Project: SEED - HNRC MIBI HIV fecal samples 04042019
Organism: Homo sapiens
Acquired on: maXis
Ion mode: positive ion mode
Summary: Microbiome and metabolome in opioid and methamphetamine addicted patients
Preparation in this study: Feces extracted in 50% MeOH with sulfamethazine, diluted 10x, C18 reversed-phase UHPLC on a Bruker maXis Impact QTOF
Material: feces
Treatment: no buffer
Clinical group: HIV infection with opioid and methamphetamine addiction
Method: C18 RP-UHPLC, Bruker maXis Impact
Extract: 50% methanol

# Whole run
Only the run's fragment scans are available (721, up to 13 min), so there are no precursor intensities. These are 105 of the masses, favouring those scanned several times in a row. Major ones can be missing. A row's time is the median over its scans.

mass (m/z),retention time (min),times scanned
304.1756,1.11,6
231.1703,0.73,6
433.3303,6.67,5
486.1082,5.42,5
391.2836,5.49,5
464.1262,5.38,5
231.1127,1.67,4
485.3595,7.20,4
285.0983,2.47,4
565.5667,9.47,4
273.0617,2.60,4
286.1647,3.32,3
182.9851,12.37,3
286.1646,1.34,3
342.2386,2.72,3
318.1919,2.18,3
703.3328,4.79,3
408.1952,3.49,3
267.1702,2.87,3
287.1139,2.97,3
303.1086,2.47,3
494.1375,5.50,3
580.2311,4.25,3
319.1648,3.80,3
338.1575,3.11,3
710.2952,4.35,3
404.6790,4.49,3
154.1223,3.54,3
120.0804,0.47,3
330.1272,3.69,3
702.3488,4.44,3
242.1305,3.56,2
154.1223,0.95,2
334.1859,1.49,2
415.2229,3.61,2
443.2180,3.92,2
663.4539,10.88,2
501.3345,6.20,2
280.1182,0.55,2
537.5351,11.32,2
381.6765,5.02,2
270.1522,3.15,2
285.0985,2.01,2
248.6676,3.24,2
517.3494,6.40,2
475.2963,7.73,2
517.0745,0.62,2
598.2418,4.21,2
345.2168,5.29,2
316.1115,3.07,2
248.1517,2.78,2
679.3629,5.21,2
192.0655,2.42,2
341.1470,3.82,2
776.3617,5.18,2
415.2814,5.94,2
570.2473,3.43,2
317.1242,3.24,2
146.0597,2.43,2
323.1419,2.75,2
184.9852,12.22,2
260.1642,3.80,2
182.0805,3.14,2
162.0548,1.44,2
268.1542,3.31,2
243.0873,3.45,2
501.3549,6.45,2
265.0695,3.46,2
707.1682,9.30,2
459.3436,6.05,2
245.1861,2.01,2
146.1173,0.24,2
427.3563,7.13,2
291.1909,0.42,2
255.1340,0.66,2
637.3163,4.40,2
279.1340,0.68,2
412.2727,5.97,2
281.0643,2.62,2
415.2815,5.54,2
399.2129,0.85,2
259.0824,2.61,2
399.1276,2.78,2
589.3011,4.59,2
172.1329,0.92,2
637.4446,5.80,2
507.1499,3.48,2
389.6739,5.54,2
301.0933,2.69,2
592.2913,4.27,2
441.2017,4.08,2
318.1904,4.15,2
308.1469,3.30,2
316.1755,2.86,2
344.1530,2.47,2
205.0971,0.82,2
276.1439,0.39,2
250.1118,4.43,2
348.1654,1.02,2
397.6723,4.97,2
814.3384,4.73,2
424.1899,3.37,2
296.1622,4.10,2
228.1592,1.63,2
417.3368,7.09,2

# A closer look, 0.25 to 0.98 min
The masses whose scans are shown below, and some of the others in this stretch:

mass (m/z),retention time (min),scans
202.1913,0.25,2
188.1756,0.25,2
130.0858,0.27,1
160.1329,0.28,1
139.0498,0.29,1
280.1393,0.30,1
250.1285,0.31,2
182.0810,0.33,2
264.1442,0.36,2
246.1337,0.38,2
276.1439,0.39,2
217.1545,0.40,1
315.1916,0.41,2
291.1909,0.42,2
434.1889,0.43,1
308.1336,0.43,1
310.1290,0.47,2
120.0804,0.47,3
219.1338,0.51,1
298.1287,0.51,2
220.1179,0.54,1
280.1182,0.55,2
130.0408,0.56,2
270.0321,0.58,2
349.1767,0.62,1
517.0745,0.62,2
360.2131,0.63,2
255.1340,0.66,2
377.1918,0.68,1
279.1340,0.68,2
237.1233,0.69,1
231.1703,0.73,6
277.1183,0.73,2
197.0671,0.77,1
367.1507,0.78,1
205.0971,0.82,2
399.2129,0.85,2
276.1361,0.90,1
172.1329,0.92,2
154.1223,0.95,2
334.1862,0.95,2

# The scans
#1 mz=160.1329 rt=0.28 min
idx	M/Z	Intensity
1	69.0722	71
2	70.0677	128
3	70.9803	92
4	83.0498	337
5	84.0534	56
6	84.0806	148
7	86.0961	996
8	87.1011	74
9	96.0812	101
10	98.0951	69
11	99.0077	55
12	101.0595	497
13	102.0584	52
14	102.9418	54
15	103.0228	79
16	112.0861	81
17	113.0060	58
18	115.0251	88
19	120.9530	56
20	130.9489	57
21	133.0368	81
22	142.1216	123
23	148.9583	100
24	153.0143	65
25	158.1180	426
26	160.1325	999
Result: The ion is C8H18NO2+. This scan alone may not settle the call. (p = 0.97).
Peaks: 160.1325: precursor; 142.1216: C8H16NO+ loss of H2O; 101.0595: C5H9O2+ loss of C3H9N; 98.0951: C6H12N+ loss of C2H6O2; 96.0812: C6H10N+; 86.0961: C5H12N+ loss of C3H6O2; 84.0806: C5H10N+ loss of C3H8O2; 83.0498: C5H7O+
Possible structures for C8H18NO2 [M]+ (probability): (2-hydroxy-4-oxopentyl)-trimethylazanium, CC(=O)CC(O)C[N+](C)(C)C (0.28); something else (0.72)

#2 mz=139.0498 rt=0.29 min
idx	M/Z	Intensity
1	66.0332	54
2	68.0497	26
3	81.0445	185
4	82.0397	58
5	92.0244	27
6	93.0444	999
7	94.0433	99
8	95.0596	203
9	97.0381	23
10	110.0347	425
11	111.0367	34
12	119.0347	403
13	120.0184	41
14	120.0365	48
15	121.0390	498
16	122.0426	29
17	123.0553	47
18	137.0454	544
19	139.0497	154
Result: [M+H]+ of C6H6N2O2, probably Urocanic acid, O=C(O)C=Cc1cnc[nH]1. (p = 0.83).
Peaks: 121.0390: C6H5N2O+ loss of H2O; 95.0596: C5H7N2+ loss of CO2; 93.0444: C5H5N2+ loss of CH2O2; 81.0445: C4H5N2+ loss of C2H2O2; 66.0332: C4H4N+ loss of C2H3NO2
Possible structures for C6H6N2O2 [M+H]+ (probability): Urocanic acid, O=C(O)C=Cc1cnc[nH]1 (0.83); 2-(1H-pyrimidin-6-ylidene)acetic acid, O=C(O)C=C1C=CN=CN1 (0.06); something else (0.11)

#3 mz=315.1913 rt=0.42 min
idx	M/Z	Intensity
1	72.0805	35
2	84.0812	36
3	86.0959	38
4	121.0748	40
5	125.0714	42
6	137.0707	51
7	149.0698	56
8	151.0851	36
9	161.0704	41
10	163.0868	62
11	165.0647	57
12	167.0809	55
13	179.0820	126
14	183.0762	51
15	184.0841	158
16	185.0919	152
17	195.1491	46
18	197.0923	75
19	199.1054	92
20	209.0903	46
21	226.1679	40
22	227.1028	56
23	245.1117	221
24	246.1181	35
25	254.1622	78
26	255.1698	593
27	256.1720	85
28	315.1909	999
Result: Precursor loses C2H4O2 to 255.1698. Low-mass fragments fit 167.0809 C8H11N2O2+, 137.0707 C7H9N2O+, 121.0748 C7H9N2+, 86.0959 C5H12N+, 84.0812 C5H10N+, 72.0805 C4H10N+. Tentative formulas, best first: C15H27N2O5+, score 0.29. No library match.

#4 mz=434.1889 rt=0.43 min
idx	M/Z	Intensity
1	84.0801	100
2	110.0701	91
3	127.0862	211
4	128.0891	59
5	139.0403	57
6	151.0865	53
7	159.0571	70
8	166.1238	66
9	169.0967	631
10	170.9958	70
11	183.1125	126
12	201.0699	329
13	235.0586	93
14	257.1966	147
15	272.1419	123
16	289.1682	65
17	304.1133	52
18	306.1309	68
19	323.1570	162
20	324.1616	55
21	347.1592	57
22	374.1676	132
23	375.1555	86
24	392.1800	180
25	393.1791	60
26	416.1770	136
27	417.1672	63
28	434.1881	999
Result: C17H32N5O4S2+; most likely C17H31N5O4S2 as [M+H]+. No structure assigned. This scan alone may not settle the call. (p = 0.79).
Peaks: 434.1881: precursor; 416.1770: C17H30N5O3S2+ loss of H2O; 304.1133: C12H22N3O2S2+ loss of C5H10N2O2; 289.1682: C12H25N4O2S+ loss of C5H7NO2S; 272.1419: C12H22N3O2S+ loss of C5H10N2O2S; 257.1966: C12H25N4O2+ loss of C5H7NO2S2; 235.0586: C10H9N3O4+•; 183.1125: C9H15N2O2+; 170.9958: C4H3N4O2S+; 169.0967: C8H13N2O2+; 159.0571: C6H11N2OS+; 151.0865: C8H11N2O+; 127.0862: C6H11N2O+; 110.0701: C5H8N3+; 84.0801: C5H10N+

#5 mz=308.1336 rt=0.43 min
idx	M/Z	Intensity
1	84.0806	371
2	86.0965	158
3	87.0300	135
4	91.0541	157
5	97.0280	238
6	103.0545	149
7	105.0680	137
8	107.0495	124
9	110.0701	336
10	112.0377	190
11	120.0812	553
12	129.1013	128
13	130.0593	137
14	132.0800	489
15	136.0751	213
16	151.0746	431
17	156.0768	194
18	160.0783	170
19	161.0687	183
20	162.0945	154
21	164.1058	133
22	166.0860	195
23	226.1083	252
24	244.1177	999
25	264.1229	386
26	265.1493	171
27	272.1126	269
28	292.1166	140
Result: The ion is C12H22NO8+. This scan alone may not settle the call. (p = 0.96).
Peaks: 272.1126: C12H18NO6+ loss of 2 H2O; 244.1177: C11H18NO5+ loss of CH2O2 + H2O; 166.0860: C9H12NO2+; 164.1058: C10H14NO+; 151.0746: C9H11O2+; 136.0751: C8H10NO+; 132.0800: C9H10N+; 120.0812: C8H10N+; 107.0495: C7H7O+; 103.0545: C8H7+; 97.0280: C5H5O2+; 91.0541: C7H7+; 86.0965: C5H12N+; 84.0806: C5H10N+

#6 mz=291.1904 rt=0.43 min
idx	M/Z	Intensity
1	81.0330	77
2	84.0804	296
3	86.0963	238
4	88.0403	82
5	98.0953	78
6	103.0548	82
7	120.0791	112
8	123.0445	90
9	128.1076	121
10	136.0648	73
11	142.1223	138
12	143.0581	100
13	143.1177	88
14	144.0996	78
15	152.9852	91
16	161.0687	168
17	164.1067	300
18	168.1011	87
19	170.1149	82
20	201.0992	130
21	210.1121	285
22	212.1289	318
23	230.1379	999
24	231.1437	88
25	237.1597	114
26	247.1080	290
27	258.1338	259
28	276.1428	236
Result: Low-mass fragments fit 143.1177 C7H15N2O+, 142.1223 C8H16NO+, 98.0953 C6H12N+, 86.0963 C5H12N+, 84.0804 C5H10N+. Often a marker: 86.0963 (leucine or isoleucine immonium), 84.0804 (lysine or pipecolate immonium); isomers are possible. No formula scored well. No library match.

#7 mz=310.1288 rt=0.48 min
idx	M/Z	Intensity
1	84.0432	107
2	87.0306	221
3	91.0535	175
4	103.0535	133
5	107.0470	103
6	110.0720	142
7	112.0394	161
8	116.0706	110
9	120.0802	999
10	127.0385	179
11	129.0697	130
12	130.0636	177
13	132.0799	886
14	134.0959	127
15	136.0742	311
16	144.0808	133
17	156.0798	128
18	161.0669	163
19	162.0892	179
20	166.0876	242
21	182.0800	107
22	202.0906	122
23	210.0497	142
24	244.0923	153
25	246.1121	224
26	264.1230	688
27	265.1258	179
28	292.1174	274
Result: The ion is C15H20NO6+. (p = 0.99). Likely class: Carboxylic acids and derivatives.
Peaks: 292.1174: C15H18NO5+ loss of H2O; 264.1230: C14H18NO4+ loss of CH2O2; 246.1121: C14H16NO3+ loss of CH2O2 + H2O; 244.0923: C11H16O6+•; 182.0800: C9H12NO3+ loss of C6H8O3; 156.0798: C11H10N+ loss of C4H10O6; 144.0808: C10H10N+ loss of C5H10O6; 136.0742: C8H10NO+ loss of C7H10O5; 134.0959: C9H12N+ loss of C6H8O6; 132.0799: C9H10N+ loss of C6H10O6; 130.0636: C9H8N+ loss of C6H12O6; 129.0697: C10H9+ loss of C5H11NO6; 127.0385: C6H7O3+ loss of C9H13NO3; 120.0802: C8H10N+ loss of C7H10O6; 116.0706: C5H10NO2+ loss of C10H10O4; 112.0394: C5H6NO2+ loss of C10H14O4; 103.0535: C8H7+; 91.0535: C7H7+; 84.0432: C4H6NO+

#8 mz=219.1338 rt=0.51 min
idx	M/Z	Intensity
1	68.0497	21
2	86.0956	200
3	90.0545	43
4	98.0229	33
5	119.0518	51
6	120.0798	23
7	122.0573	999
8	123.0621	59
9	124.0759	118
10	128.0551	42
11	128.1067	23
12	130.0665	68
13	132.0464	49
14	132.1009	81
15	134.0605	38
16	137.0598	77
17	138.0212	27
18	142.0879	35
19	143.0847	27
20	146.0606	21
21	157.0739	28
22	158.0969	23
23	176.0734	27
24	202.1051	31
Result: C9H19N2O4+; most likely C9H18N2O4 as [M+H]+. No structure assigned. (p = 0.77). Likely class: Carboxylic acids and derivatives.
Peaks: 137.0598: C8H9O2+; 132.1009: C6H14NO2+ loss of C3H5NO2; 124.0759: C7H10NO+; 90.0545: C3H8NO2+ loss of C6H11NO2; 86.0956: C5H12N+ loss of C4H7NO4

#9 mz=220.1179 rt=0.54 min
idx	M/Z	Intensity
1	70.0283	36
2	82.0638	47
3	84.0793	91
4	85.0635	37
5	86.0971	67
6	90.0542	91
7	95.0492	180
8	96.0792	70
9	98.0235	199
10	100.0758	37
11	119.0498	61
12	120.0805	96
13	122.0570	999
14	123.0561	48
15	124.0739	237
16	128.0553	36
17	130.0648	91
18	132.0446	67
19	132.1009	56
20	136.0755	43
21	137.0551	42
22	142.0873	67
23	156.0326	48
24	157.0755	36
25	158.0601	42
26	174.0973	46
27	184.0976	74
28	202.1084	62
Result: [M+H]+ of C9H17NO5; best candidate, uncertain: pantothenic acid, CC(C)(CO)C(O)C(=O)NCCC(=O)O. (p = 0.63).
Peaks: 136.0755: C8H10NO+; 132.1009: C6H14NO2+ loss of C3H4O3; 132.0446: C8H6NO+; 130.0648: C9H8N+; 120.0805: C8H10N+; 98.0235: C4H4NO2+; 95.0492: C6H7O+; 90.0542: C3H8NO2+ loss of C6H10O3; 86.0971: C5H12N+ loss of C4H6O5; 82.0638: C5H8N+ loss of C4H10O5
Possible structures for C9H17NO5 [M+H]+ (probability): pantothenic acid, CC(C)(CO)C(O)C(=O)NCCC(=O)O (0.63); 3-[(3,5-dihydroxy-3-methylpentanoyl)amino]propanoic acid, CC(O)(CCO)CC(=O)NCCC(=O)O (0.06); 3-[(2,4-dihydroxy-4-methylpentanoyl)amino]propanoic acid, CC(C)(O)CC(O)C(=O)NCCC(=O)O (0.05); 2-[(2,4-dihydroxy-4-methylpentanoyl)amino]propanoic acid, CC(NC(=O)C(O)CC(C)(C)O)C(=O)O (0.04); something else (0.22)

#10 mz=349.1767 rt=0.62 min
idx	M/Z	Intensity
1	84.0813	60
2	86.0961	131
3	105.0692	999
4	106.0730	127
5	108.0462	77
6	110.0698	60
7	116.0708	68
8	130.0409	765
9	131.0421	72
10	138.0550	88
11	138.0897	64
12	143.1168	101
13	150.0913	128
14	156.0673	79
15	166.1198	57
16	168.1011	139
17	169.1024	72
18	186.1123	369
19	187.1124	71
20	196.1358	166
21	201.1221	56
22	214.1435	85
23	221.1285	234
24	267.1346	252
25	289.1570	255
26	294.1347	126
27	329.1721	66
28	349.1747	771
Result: Ion formula probably C18H25N2O5+. This scan alone may not settle the call. (p = 0.75).
Peaks: 349.1747: precursor; 294.1347: C18H18N2O2+•; 221.1285: C12H17N2O2+ loss of C6H8O3; 214.1435: C11H20NO3+ loss of C7H5NO2; 201.1221: C9H17N2O3+ loss of C9H8O2; 186.1123: C9H16NO3+ loss of C9H9NO2; 168.1011: C9H14NO2+ loss of C9H11NO3; 150.0913: C9H12NO+ loss of C9H13NO4; 143.1168: C7H15N2O+; 138.0550: C7H8NO2+; 130.0409: C9H6O+•; 116.0708: C5H10NO2+; 105.0692: C8H9+; 86.0961: C5H12N+; 84.0813: C5H10N+

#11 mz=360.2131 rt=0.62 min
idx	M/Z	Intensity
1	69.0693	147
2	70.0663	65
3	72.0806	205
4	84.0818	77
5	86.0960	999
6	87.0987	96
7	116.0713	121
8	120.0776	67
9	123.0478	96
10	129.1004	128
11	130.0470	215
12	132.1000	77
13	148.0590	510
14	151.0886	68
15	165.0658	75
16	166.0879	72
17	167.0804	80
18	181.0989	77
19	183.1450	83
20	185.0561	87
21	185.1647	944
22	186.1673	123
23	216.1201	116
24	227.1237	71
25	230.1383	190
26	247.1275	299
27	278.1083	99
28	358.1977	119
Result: C16H30N3O6+; most likely C16H29N3O6 as [M+H]+. No structure assigned. (p = 0.94).
Peaks: 247.1275: C10H19N2O5+ loss of C6H11NO; 230.1383: C11H20NO4+ loss of C5H10N2O2; 227.1237: C7H19N2O6+ loss of C9H11N; 185.1647: C10H21N2O+ loss of C6H9NO5; 167.0804: C8H11N2O2+ loss of C8H19NO4; 165.0658: C8H9N2O2+; 148.0590: C5H10NO4+; 86.0960: C5H12N+; 72.0806: C4H10N+; 69.0693: C5H9+

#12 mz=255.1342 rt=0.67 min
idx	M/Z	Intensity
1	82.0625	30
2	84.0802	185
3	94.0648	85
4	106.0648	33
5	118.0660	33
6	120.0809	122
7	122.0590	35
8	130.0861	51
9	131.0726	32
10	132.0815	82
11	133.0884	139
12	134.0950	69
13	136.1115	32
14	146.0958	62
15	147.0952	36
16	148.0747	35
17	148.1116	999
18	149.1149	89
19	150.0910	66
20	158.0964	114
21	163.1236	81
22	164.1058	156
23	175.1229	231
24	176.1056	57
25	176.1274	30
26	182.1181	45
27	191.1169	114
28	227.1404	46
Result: C12H19N2O4+; most likely C12H18N2O4 as [M+H]+. No structure assigned. (p = 0.88).
Peaks: 191.1169: C11H15N2O+ loss of CH2O2 + H2O; 176.1056: C11H14NO+ loss of CH5NO3; 175.1229: C11H15N2+ loss of CH4O4; 164.1058: C10H14NO+ loss of C2H5NO3; 158.0964: C11H12N+; 150.0910: C9H12NO+ loss of C3H7NO3; 148.1116: C10H14N+ loss of C2H5NO4; 146.0958: C10H12N+ loss of C2H7NO4; 134.0950: C9H12N+ loss of C3H7NO4; 133.0884: C9H11N+•; 130.0861: C6H12NO2+ loss of C6H7NO2; 120.0809: C8H10N+ loss of C4H9NO4; 94.0648: C6H8N+ loss of C6H11NO4; 84.0802: C5H10N+ loss of C7H9NO4

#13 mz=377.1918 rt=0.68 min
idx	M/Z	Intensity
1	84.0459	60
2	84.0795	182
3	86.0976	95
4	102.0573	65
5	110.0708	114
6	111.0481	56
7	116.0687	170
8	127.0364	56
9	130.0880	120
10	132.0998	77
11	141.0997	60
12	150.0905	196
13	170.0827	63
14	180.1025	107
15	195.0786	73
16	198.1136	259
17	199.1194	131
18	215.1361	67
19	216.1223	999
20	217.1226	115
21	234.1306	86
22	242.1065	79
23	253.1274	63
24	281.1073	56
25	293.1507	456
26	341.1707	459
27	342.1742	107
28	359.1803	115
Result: C16H29N2O8+; most likely C16H28N2O8 as [M+H]+. No structure assigned. (p = 0.86). Likely class: Carboxylic acids and derivatives. This scan alone may not settle the call.
Peaks: 359.1803: C16H27N2O7+ loss of H2O; 341.1707: C16H25N2O6+ loss of 2 H2O; 253.1274: C10H21O7+ loss of C6H8N2O; 217.1226: C14H17O2+; 216.1223: C10H18NO4+ loss of C6H11NO4; 198.1136: C13H14N2+•; 150.0905: C9H12NO+; 84.0795: C5H10N+

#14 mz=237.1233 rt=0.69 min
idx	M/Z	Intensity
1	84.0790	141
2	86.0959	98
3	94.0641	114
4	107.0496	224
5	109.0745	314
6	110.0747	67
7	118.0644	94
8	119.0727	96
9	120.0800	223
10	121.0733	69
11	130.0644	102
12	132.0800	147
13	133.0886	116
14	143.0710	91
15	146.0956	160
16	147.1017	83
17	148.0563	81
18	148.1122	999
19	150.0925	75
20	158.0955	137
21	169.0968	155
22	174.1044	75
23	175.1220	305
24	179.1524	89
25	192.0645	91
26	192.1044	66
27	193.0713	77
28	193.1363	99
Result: The ion is C12H17N2O3+. (p = 0.90).
Peaks: 192.0645: C10H10NO3+ loss of C2H7N; 175.1220: C11H15N2+ loss of CH2O3; 169.0968: C8H13N2O2+ loss of C4H4O; 158.0955: C11H12N+ loss of CH5NO3; 148.1122: C10H14N+ loss of C2H3NO3; 146.0956: C10H12N+ loss of C2H5NO3; 132.0800: C9H10N+ loss of C3H7NO3; 130.0644: C9H8N+ loss of C3H9NO3; 120.0800: C8H10N+ loss of C4H7NO3; 118.0644: C8H8N+ loss of C4H9NO3; 107.0496: C7H7O+ loss of C5H10N2O2; 94.0641: C6H8N+ loss of C6H9NO3; 86.0959: C5H12N+ loss of C7H5NO3

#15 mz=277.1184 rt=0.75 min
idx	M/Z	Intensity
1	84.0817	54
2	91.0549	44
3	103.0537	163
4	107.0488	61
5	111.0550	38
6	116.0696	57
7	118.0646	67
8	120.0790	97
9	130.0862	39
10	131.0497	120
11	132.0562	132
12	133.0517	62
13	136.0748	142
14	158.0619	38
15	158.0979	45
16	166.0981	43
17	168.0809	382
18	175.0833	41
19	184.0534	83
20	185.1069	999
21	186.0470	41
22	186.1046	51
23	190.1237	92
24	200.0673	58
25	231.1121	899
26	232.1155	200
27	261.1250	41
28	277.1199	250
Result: C14H17N2O4+; most likely C14H16N2O4 as [M+H]+. No structure assigned. (p = 0.94). Likely class: Carboxylic acids and derivatives.
Peaks: 277.1199: precursor; 231.1121: C13H15N2O2+ loss of CH2O2; 185.1069: C12H13N2+ loss of C2H4O4; 168.0809: C12H10N+ loss of C2H7NO4; 136.0748: C8H10NO+ loss of C6H7NO3; 132.0562: C9H8O+•; 118.0646: C8H8N+ loss of C6H9NO4; 116.0696: C5H10NO2+ loss of C9H7NO2; 107.0488: C7H7O+ loss of C7H10N2O3; 103.0537: C8H7+ loss of C6H10N2O4
Possible structures for C14H16N2O4 [M+H]+ (probability): N#CCCC(NC(Cc1ccccc1)C(=O)O)C(=O)O (in silico) (0.16); something else (0.84)

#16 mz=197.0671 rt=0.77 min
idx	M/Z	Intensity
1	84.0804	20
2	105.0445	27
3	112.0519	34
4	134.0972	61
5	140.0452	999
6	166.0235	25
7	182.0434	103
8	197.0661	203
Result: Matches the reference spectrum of 1,7-dimethyluric acid. Formula C7H8N4O3, ion [M+H]+, structure Cn1c(=O)[nH]c2[nH]c(=O)n(C)c2c1=O. (Imidazopyrimidines).
Peaks: 197.0661: precursor; 182.0434: C6H6N4O3+•; 166.0235: C6H4N3O3+ loss of CH5N; 140.0452: C5H6N3O2+ loss of C2H3NO

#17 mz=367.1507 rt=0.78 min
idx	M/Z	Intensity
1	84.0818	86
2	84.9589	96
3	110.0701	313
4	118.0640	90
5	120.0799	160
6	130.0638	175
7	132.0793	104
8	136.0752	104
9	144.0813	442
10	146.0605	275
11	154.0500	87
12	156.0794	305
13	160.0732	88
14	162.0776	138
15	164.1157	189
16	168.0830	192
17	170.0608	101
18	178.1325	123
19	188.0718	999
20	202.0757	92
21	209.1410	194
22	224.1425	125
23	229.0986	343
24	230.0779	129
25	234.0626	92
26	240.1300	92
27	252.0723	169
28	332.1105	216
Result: Ion formula probably C17H23N2O7+.

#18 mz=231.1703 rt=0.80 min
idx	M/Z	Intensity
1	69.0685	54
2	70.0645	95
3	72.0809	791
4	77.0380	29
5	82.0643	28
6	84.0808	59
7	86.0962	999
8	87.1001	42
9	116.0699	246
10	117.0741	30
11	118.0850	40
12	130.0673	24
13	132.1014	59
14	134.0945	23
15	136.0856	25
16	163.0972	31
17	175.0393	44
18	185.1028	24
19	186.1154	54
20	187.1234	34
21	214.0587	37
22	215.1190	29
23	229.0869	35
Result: [M+H]+ of C11H22N2O3; a weak lead is H-Ile-Val-OH, CCC(C)C(N)C(=O)NC(C(=O)O)C(C)C or something close to it. (p = 0.58). Likely class: Carboxylic acids and derivatives.
Peaks: 132.1014: C6H14NO2+ loss of C5H9NO; 118.0850: C5H12NO2+ loss of C6H11NO; 116.0699: C5H10NO2+ loss of C6H13NO; 86.0962: C5H12N+ loss of C6H11NO3; 84.0808: C5H10N+ loss of C6H13NO3; 72.0809: C4H10N+ loss of C7H13NO3; 70.0645: C4H8N+ loss of C7H15NO3
Possible structures for C11H22N2O3 [M+H]+ (probability): H-Ile-Val-OH, CCC(C)C(N)C(=O)NC(C(=O)O)C(C)C (0.11); Leucylvaline, CC(C)CC(N)C(=O)NC(C(=O)O)C(C)C (0.09); something else (0.80)

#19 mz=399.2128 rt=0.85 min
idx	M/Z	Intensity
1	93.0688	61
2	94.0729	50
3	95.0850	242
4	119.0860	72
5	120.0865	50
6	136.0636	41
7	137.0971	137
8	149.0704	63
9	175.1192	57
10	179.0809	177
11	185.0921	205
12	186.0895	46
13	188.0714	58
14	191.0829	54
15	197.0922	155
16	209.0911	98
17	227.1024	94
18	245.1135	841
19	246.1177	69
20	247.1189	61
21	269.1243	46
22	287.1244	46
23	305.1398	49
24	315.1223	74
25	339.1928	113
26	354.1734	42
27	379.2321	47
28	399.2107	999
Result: Low-mass fragments fit 95.0850 C7H11+, 93.0688 C7H9+. No formula scored well. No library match.

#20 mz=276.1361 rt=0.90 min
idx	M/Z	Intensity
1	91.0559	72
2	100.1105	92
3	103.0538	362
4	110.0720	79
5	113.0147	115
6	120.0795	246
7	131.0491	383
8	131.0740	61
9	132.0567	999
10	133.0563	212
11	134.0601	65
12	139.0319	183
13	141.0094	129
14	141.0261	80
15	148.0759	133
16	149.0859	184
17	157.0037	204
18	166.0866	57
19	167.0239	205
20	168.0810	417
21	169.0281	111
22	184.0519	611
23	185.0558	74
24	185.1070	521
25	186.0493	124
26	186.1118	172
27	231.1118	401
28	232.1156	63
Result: Likely calcium adduct ion: CaC10H24N2O4+. (p = 0.52)

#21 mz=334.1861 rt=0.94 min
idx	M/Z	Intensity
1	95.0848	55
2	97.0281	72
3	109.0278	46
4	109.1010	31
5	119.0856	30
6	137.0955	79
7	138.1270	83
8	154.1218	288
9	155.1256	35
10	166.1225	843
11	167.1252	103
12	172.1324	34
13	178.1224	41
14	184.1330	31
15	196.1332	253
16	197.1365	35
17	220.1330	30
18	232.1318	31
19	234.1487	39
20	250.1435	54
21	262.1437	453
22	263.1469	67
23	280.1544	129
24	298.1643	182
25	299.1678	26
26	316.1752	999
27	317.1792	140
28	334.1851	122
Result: C15H28NO7+; most likely C15H27NO7 as [M+H]+. No structure assigned. (p = 0.91).
Peaks: 334.1851: precursor; 316.1752: C15H26NO6+ loss of H2O; 298.1643: C15H24NO5+ loss of 2 H2O; 280.1544: C15H22NO4+ loss of 3 H2O; 262.1437: C15H20NO3+; 250.1435: C14H20NO3+; 196.1332: C11H18NO2+ loss of C4H10O5; 178.1224: C11H16NO+; 166.1225: C10H16NO+ loss of C5H12O6; 154.1218: C9H16NO+ loss of C6H12O6; 138.1270: C9H16N+ loss of C6H12O7; 137.0955: C9H13O+ loss of C6H15NO6; 109.0278: C6H5O2+; 97.0281: C5H5O2+; 95.0848: C7H11+

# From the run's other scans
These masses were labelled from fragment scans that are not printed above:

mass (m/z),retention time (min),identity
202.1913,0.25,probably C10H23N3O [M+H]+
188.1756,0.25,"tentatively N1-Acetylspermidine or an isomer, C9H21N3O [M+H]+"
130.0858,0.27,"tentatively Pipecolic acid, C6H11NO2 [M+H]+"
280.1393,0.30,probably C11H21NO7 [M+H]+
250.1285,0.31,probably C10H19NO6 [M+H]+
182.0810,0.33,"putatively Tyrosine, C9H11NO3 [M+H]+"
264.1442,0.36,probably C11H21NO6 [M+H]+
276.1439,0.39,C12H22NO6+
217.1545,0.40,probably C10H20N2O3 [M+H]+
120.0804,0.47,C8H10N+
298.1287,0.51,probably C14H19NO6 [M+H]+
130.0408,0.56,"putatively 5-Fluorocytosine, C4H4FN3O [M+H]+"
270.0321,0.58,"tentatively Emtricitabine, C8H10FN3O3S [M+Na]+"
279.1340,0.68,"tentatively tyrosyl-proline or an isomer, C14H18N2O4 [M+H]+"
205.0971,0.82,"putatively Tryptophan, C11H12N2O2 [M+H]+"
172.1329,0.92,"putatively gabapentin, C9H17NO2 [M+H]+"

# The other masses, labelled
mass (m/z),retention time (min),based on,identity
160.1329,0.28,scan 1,probably C8H18NO2+
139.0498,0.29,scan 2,"likely Urocanic acid, C6H6N2O2 [M+H]+"
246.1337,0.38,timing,probably [M+H-H2O]+ of the molecule that gives 264.1442 (C11H21NO6)
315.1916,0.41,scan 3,unknown
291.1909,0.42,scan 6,unknown
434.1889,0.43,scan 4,probably C17H31N5O4S2 [M+H]+
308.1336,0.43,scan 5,probably C12H22NO8+
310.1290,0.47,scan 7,C15H20NO6+
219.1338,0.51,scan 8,probably C9H18N2O4 [M+H]+
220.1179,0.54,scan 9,"tentatively pantothenic acid, C9H17NO5 [M+H]+"
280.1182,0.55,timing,probably [M+H-H2O]+ of the molecule that gives 298.1287 (C14H19NO6)
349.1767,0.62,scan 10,tentatively C18H25N2O5+
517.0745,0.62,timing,probably [2M+Na]+ of the molecule that gives 270.0321 (tentatively Emtricitabine)
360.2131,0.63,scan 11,probably C16H29N3O6 [M+H]+
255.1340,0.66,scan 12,probably C12H18N2O4 [M+H]+
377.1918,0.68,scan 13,probably C16H28N2O8 [M+H]+
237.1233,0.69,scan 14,C12H17N2O3+
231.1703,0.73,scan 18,"tentatively H-Ile-Val-OH or an isomer, C11H22N2O3 [M+H]+"
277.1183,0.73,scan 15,probably C14H16N2O4 [M+H]+
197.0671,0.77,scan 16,"putatively 1,7-dimethyluric acid, C7H8N4O3 [M+H]+"
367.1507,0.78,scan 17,tentatively C17H23N2O7+
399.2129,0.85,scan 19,unknown
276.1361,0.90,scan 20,probably a calcium adduct ion
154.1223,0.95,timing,probably [M+H-H2O]+ of the molecule that gives 172.1329 (putatively gabapentin)
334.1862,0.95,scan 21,probably C15H27NO7 [M+H]+

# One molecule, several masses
- At 0.36 min, 2 masses probably come from one molecule, C11H21NO6: 264.1442 [M+H]+ and 246.1337 [M+H-H2O]+.
- At 0.51 min, 2 masses probably come from one molecule, C14H19NO6: 298.1287 [M+H]+ and 280.1182 [M+H-H2O]+.
- At 0.58 min, 2 masses probably come from one molecule, tentatively Emtricitabine (C8H10FN3O3S): 270.0321 [M+Na]+ and 517.0745 [2M+Na]+.
- At 0.92 min, 2 masses probably come from one molecule, putatively gabapentin (C9H17NO2): 172.1329 [M+H]+ and 154.1223 [M+H-H2O]+.